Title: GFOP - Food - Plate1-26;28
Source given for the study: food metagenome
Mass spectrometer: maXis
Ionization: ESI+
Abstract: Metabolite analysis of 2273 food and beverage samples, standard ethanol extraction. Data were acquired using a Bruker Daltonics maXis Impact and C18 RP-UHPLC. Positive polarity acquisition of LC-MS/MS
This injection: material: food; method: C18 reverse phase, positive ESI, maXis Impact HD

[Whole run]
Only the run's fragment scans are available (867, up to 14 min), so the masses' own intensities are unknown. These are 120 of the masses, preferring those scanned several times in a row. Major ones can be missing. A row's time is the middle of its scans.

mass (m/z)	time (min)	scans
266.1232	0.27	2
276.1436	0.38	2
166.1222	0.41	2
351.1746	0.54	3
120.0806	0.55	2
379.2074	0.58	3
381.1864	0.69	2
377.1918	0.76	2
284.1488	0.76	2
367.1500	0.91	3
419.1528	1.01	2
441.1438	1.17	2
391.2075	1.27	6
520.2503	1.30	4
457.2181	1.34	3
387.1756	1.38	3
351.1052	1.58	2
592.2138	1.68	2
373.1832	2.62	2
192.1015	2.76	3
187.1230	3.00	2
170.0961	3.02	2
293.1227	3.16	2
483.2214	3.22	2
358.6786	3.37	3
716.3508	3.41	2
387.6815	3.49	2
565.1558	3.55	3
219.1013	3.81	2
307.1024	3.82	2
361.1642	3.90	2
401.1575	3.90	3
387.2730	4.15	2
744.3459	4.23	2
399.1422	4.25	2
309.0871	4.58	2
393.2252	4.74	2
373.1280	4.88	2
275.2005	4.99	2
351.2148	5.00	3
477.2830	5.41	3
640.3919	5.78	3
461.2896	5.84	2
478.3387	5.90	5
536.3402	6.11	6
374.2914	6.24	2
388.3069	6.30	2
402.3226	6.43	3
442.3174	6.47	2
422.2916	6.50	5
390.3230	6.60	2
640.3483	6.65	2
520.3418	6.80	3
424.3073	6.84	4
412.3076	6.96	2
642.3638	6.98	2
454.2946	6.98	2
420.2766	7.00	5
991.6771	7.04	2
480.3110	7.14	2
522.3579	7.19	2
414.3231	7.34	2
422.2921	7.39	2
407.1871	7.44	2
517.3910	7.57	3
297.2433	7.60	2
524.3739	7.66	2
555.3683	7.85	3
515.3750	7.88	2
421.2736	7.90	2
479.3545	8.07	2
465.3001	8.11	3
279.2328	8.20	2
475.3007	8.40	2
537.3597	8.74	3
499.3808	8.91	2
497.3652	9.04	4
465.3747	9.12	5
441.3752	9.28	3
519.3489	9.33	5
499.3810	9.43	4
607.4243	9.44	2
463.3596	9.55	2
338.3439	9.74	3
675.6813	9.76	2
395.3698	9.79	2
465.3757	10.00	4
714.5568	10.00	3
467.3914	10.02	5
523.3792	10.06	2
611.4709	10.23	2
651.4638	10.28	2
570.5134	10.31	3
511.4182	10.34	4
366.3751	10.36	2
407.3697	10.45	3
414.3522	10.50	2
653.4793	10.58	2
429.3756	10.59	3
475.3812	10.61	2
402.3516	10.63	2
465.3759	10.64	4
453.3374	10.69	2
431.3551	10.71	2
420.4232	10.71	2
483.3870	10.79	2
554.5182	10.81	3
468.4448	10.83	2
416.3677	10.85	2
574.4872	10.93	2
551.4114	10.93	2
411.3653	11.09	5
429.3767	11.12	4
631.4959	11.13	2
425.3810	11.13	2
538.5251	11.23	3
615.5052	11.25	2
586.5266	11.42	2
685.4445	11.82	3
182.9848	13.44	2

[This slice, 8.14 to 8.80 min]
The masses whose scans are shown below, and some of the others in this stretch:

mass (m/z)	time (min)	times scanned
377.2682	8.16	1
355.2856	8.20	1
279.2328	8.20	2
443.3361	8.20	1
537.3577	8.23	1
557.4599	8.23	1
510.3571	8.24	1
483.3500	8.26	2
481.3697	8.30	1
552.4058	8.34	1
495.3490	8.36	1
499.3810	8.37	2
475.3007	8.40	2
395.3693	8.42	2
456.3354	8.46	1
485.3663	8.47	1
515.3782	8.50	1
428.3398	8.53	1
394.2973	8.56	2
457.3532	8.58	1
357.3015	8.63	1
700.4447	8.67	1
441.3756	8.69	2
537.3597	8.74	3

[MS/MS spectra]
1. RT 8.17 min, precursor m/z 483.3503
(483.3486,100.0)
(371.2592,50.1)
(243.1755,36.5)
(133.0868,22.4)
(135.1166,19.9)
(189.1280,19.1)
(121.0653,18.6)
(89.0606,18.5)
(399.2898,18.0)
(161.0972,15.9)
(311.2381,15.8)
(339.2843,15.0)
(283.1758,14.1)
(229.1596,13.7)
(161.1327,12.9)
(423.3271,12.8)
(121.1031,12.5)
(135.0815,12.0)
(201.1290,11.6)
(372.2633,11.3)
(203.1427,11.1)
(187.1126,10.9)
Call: Best ion formula, uncertain: C31H47O4+. A better scan would help confirm this.

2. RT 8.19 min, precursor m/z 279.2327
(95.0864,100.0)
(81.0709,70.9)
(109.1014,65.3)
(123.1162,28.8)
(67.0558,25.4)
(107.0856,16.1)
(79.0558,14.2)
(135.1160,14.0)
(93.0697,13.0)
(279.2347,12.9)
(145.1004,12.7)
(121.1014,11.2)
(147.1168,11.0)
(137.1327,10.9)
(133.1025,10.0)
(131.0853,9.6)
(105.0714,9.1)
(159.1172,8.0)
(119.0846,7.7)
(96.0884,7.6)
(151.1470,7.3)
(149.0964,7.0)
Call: C18H30O2, seen as [M+H]+: FA 18:3. The chain is known only by its carbons and double bonds. Belongs to fatty acid.

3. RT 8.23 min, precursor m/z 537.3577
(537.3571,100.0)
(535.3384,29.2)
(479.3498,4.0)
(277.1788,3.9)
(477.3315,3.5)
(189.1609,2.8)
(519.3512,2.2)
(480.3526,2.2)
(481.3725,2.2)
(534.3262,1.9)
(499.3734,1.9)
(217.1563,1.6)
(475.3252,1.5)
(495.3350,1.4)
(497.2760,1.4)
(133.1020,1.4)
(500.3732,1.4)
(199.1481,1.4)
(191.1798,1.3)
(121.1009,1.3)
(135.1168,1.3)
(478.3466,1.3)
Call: Best ion formula, uncertain: C32H50NaO5+. A better scan would help confirm this.

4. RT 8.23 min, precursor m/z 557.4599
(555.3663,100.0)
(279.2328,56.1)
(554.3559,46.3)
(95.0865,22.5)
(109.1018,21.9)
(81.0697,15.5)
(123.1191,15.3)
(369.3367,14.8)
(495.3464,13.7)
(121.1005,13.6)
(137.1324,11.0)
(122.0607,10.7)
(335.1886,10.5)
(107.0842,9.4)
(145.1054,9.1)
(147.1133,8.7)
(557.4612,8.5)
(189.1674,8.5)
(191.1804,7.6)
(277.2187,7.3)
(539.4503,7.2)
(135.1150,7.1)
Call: Appears at about the same time as scan 2, and the two masses fit one molecule, C18H30O2, as [M+H]+ there and [2M+H]+ here. So this ion is probably C36H61O4+.

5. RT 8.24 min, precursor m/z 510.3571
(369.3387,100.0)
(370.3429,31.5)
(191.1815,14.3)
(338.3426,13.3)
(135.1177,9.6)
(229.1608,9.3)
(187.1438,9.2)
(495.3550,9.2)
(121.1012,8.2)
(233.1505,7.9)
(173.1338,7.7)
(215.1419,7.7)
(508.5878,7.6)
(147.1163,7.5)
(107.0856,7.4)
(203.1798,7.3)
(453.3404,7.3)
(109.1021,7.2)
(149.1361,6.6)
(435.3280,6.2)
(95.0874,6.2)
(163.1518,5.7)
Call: Level 3: LPE 20:0 | C25H52NO7P | [M+H]+. Branching and the place of the chain on the backbone are not determined.

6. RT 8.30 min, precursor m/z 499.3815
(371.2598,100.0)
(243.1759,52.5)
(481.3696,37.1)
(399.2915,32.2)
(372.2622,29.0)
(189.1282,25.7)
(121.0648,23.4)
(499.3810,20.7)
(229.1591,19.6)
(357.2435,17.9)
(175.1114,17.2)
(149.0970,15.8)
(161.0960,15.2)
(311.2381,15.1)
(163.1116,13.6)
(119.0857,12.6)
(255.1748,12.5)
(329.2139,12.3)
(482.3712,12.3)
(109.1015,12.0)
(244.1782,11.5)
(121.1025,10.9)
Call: Best ion formula, uncertain: C32H51O4+. A better scan would help confirm this.

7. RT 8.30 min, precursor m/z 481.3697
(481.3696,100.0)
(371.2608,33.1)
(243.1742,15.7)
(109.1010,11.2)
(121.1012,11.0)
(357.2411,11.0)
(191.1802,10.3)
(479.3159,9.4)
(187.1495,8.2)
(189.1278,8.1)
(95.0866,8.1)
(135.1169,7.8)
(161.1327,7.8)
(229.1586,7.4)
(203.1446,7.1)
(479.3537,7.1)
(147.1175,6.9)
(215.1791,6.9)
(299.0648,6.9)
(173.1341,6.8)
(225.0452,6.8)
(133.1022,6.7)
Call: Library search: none. Tentative formulas, best first: C32H49O3+ 0.34. By mass alone: 147.1175 C11H15+, 95.0866 C7H11+.

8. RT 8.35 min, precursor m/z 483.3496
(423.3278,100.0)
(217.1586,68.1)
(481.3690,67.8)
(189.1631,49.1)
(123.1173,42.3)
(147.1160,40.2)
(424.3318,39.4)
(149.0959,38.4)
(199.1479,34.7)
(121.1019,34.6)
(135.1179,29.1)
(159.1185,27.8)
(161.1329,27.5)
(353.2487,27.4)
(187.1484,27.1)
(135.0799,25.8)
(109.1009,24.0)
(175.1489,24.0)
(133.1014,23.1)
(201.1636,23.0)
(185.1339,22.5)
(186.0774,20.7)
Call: Best ion formula, uncertain: C31H47O4+.

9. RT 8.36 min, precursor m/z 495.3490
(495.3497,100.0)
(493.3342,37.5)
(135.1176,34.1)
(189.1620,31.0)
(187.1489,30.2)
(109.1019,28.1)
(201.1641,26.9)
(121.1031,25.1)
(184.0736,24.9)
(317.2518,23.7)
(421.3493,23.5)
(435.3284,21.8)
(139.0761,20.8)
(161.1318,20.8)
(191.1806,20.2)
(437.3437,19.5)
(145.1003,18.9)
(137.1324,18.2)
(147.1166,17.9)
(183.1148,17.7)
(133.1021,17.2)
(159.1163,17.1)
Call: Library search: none. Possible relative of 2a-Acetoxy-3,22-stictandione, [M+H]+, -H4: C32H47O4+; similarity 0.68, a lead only. Tentative formulas, best first: C29H51O4S+ 0.24. Neutral losses: C2H4O2 to 435.3284, C2H2O3 to 421.3493. By mass alone: 135.1176 C10H15+, 121.1031 C9H13+, 109.1019 C8H13+.

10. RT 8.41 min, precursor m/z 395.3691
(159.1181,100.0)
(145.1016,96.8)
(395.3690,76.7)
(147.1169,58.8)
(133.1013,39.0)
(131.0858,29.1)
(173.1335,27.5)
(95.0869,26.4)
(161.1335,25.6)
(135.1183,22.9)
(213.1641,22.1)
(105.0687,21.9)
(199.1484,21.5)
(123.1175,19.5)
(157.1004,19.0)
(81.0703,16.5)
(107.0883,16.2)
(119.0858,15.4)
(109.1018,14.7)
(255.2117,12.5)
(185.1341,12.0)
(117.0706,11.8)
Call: Best ion formula, uncertain: C29H47+. Class: Steroids and steroid derivatives.
Chance of each structure:
- Ikshusterol, CCC(CCC(C)C1CCC2C3C(O)C=C4CC(O)CCC4(C)C3CCC12C)C(C)C as [M+H-2H2O]+ 19%
- Stigmast-4-ene-3,6-diol, CCC(CCC(C)C1CCC2C3CC(O)C4=CC(O)CCC4(C)C3CCC12C)C(C)C as [M+H-2H2O]+ 4%
- CCC(CCC(C)C1CCC2C3C=CC4=CC=CCC4(C)C3CCC12C)C(C)C as [M+H]+ 4%
- not listed 73%

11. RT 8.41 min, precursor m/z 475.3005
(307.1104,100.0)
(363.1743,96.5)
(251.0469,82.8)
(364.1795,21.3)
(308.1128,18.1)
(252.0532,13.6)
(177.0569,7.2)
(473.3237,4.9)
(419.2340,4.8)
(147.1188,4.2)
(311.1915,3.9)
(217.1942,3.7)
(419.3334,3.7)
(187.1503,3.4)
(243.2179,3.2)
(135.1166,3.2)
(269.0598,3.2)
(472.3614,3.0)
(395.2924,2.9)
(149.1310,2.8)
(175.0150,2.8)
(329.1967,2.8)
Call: Ion C28H44O4P+, likely [M+H]+ of C28H43O4P; structure open. Class: Organic phosphoric acids and derivatives.

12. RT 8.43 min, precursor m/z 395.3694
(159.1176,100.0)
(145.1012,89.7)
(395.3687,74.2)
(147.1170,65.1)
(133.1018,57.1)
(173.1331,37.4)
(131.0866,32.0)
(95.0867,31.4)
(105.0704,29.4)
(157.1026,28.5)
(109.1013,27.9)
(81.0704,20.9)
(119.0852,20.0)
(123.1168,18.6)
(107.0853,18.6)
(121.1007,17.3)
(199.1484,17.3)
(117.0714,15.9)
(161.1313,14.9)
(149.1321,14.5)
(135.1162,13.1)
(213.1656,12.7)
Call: Best ion formula, uncertain: C29H47+. Class: Steroids and steroid derivatives.
Chance of each structure:
- Ikshusterol, CCC(CCC(C)C1CCC2C3C(O)C=C4CC(O)CCC4(C)C3CCC12C)C(C)C as [M+H-2H2O]+ 19%
- Stigmast-4-ene-3,6-diol, CCC(CCC(C)C1CCC2C3CC(O)C4=CC(O)CCC4(C)C3CCC12C)C(C)C as [M+H-2H2O]+ 4%
- CCC(CCC(C)C1CCC2C3C=CC4=CC=CCC4(C)C3CCC12C)C(C)C as [M+H]+ 4%
- not listed 73%

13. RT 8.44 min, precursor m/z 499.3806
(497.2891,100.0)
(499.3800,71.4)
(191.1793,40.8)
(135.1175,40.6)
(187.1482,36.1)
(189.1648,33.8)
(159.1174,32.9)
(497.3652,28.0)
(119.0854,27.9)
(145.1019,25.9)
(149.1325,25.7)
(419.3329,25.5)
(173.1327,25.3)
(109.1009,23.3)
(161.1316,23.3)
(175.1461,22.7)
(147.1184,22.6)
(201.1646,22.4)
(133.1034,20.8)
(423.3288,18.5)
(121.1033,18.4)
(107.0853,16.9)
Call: Ion formula C32H51O4+; adduct and structure open.

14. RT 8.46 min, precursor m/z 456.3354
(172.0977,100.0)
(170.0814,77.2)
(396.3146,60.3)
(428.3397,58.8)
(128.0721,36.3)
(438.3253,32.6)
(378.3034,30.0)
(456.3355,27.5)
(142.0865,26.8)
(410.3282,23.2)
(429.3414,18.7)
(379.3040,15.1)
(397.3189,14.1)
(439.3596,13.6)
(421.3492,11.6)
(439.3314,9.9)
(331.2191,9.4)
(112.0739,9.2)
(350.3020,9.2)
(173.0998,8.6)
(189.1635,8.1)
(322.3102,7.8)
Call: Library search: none. Tentative formulas, best first: C25H46NO6+ 0.67. The first would be C25H45NO6 as [M+H]+. Neutral losses: H2O to 438.3253, CO to 428.3397, CH2O2 to 410.3282, C2H4O2 to 396.3146.

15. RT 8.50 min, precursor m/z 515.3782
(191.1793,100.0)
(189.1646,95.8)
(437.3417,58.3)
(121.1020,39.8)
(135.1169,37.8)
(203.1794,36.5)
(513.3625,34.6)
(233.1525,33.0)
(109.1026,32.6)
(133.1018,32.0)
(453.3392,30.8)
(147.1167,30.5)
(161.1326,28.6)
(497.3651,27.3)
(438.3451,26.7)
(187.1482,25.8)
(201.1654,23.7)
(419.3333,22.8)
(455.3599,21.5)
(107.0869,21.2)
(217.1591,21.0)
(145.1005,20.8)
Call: Best ion formula, uncertain: C32H51O5+.

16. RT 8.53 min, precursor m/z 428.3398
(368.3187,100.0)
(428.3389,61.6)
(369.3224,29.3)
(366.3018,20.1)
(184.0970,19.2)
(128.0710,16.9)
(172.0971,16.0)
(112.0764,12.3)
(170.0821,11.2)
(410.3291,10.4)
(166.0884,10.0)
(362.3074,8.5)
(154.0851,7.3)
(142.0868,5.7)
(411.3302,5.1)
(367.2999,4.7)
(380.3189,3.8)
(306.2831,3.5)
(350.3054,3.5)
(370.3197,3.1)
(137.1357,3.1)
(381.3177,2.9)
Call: Best ion formula, uncertain: C24H46NO5+.
Chance of each structure for C24H45NO5 [M+H]+:
- [(2S,3R)-2-acetamido-3-acetyloxyoctadecyl] acetate, CCCCCCCCCCCCCCCC(OC(C)=O)C(COC(C)=O)NC(C)=O 14%
- acetyl 3-hydroxy-4-(octadecylamino)-4-oxobutanoate, CCCCCCCCCCCCCCCCCCNC(=O)C(O)CC(=O)OC(C)=O 4%
- not listed 82%

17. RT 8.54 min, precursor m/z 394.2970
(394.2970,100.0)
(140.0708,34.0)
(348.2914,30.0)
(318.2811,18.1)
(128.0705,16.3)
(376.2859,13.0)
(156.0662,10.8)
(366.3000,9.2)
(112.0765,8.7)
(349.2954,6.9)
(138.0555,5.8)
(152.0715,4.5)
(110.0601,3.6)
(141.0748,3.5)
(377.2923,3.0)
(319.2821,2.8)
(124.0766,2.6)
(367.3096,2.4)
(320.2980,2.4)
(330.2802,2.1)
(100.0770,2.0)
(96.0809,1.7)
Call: Best ion formula, uncertain: C23H40NO4+.

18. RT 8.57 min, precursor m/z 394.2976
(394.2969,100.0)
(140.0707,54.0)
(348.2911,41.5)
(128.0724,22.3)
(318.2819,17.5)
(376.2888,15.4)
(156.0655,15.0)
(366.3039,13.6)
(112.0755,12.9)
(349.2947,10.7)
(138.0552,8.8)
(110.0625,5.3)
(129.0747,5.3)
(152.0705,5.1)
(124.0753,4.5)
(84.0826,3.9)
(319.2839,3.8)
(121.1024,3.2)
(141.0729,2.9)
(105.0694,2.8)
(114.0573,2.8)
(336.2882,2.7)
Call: Best ion formula, uncertain: C23H40NO4+.

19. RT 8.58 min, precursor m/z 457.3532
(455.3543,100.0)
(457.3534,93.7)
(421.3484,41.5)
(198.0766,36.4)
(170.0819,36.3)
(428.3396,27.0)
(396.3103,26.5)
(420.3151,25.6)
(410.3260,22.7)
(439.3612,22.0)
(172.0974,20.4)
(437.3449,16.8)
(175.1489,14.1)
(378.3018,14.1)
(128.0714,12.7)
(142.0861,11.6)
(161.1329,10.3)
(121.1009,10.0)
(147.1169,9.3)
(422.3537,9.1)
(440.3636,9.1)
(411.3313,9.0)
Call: Best ion formula, uncertain: C24H50NaO6+. Another ion of the same compound would help confirm this. Much of the strong signal is not assigned to this ion.

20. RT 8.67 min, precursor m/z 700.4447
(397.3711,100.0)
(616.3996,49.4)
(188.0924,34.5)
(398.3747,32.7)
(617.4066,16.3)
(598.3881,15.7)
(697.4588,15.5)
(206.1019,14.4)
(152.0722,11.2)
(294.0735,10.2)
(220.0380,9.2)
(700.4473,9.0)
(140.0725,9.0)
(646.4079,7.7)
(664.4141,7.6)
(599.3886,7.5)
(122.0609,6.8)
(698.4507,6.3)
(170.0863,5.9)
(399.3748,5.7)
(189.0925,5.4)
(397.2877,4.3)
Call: Best ion formula, uncertain: C35H68NNaO9P+. A better scan would help confirm this.

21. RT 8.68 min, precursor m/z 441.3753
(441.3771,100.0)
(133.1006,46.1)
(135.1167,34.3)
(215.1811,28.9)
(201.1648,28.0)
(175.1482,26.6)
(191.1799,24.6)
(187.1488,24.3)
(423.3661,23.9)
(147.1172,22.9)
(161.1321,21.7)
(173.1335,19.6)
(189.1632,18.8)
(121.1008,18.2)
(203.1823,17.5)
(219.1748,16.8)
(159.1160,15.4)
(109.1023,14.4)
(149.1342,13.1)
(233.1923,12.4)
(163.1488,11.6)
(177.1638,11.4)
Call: Ion formula C30H49O2+; adduct and structure open. Class: Prenol lipids.

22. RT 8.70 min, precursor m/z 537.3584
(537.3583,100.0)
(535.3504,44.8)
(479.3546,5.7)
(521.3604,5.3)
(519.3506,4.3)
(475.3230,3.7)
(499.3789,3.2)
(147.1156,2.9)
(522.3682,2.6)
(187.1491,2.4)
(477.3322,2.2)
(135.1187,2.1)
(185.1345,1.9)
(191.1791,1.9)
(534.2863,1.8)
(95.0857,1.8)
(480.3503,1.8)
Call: Best ion formula, uncertain: C32H50NaO5+. Another ion of the same compound would help confirm this.

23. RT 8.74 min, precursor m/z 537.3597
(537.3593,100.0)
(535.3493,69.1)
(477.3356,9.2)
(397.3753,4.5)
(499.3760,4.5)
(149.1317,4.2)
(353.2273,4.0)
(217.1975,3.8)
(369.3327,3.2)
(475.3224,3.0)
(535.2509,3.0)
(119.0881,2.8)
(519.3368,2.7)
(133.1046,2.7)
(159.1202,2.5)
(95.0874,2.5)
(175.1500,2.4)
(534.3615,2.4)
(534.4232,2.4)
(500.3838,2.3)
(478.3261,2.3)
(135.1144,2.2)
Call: Best ion formula, uncertain: C32H50NaO5+. A better scan would help confirm this.

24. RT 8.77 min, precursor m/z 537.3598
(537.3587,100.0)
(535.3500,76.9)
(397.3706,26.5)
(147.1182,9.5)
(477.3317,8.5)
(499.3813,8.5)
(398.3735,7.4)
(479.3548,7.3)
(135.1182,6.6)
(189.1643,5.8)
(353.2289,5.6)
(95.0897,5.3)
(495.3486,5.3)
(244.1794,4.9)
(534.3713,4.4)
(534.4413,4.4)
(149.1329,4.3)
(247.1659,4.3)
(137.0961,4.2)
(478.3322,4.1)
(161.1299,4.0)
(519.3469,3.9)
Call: Best ion formula, uncertain: C32H50NaO5+. A better scan would help confirm this.

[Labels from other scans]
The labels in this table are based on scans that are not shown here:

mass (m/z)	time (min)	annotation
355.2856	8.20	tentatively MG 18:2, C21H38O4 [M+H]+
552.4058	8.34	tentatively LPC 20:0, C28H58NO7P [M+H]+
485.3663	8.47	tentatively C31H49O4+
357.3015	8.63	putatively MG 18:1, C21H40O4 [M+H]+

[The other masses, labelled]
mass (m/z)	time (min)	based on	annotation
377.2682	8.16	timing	probably [M+Na]+ of the molecule that gives 355.2856 (tentatively MG 18:2)
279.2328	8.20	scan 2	putatively FA 18:3, C18H30O2 [M+H]+
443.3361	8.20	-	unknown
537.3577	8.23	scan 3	tentatively C32H50NaO5+
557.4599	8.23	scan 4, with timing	probably [2M+H]+ of the molecule that gives 279.2328 (putatively FA 18:3)
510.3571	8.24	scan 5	LPE 20:0, C25H52NO7P [M+H]+
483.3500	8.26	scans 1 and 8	tentatively C31H47O4+
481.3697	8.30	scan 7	unknown
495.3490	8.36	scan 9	unknown
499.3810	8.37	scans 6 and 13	tentatively C32H51O4+
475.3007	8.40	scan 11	probably C28H43O4P [M+H]+
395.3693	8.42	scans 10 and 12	tentatively C29H47+
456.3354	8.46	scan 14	unknown
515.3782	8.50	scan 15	tentatively C32H51O5+
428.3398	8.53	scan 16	tentatively C24H46NO5+
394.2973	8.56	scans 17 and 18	tentatively C23H40NO4+
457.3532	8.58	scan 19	tentatively C24H50NaO6+ (the spectrum may be mixed)
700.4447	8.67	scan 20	tentatively C35H68NNaO9P+
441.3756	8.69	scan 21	C30H49O2+
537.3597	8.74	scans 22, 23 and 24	tentatively C32H50NaO5+

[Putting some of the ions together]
- At 8.20 min, 2 masses probably come from one molecule, tentatively MG 18:2 (C21H38O4): 355.2856 [M+H]+ and 377.2682 [M+Na]+.
- At 8.20 min, 2 masses probably come from one molecule, putatively FA 18:3 (C18H30O2): 279.2328 [M+H]+ and 557.4599 [2M+H]+.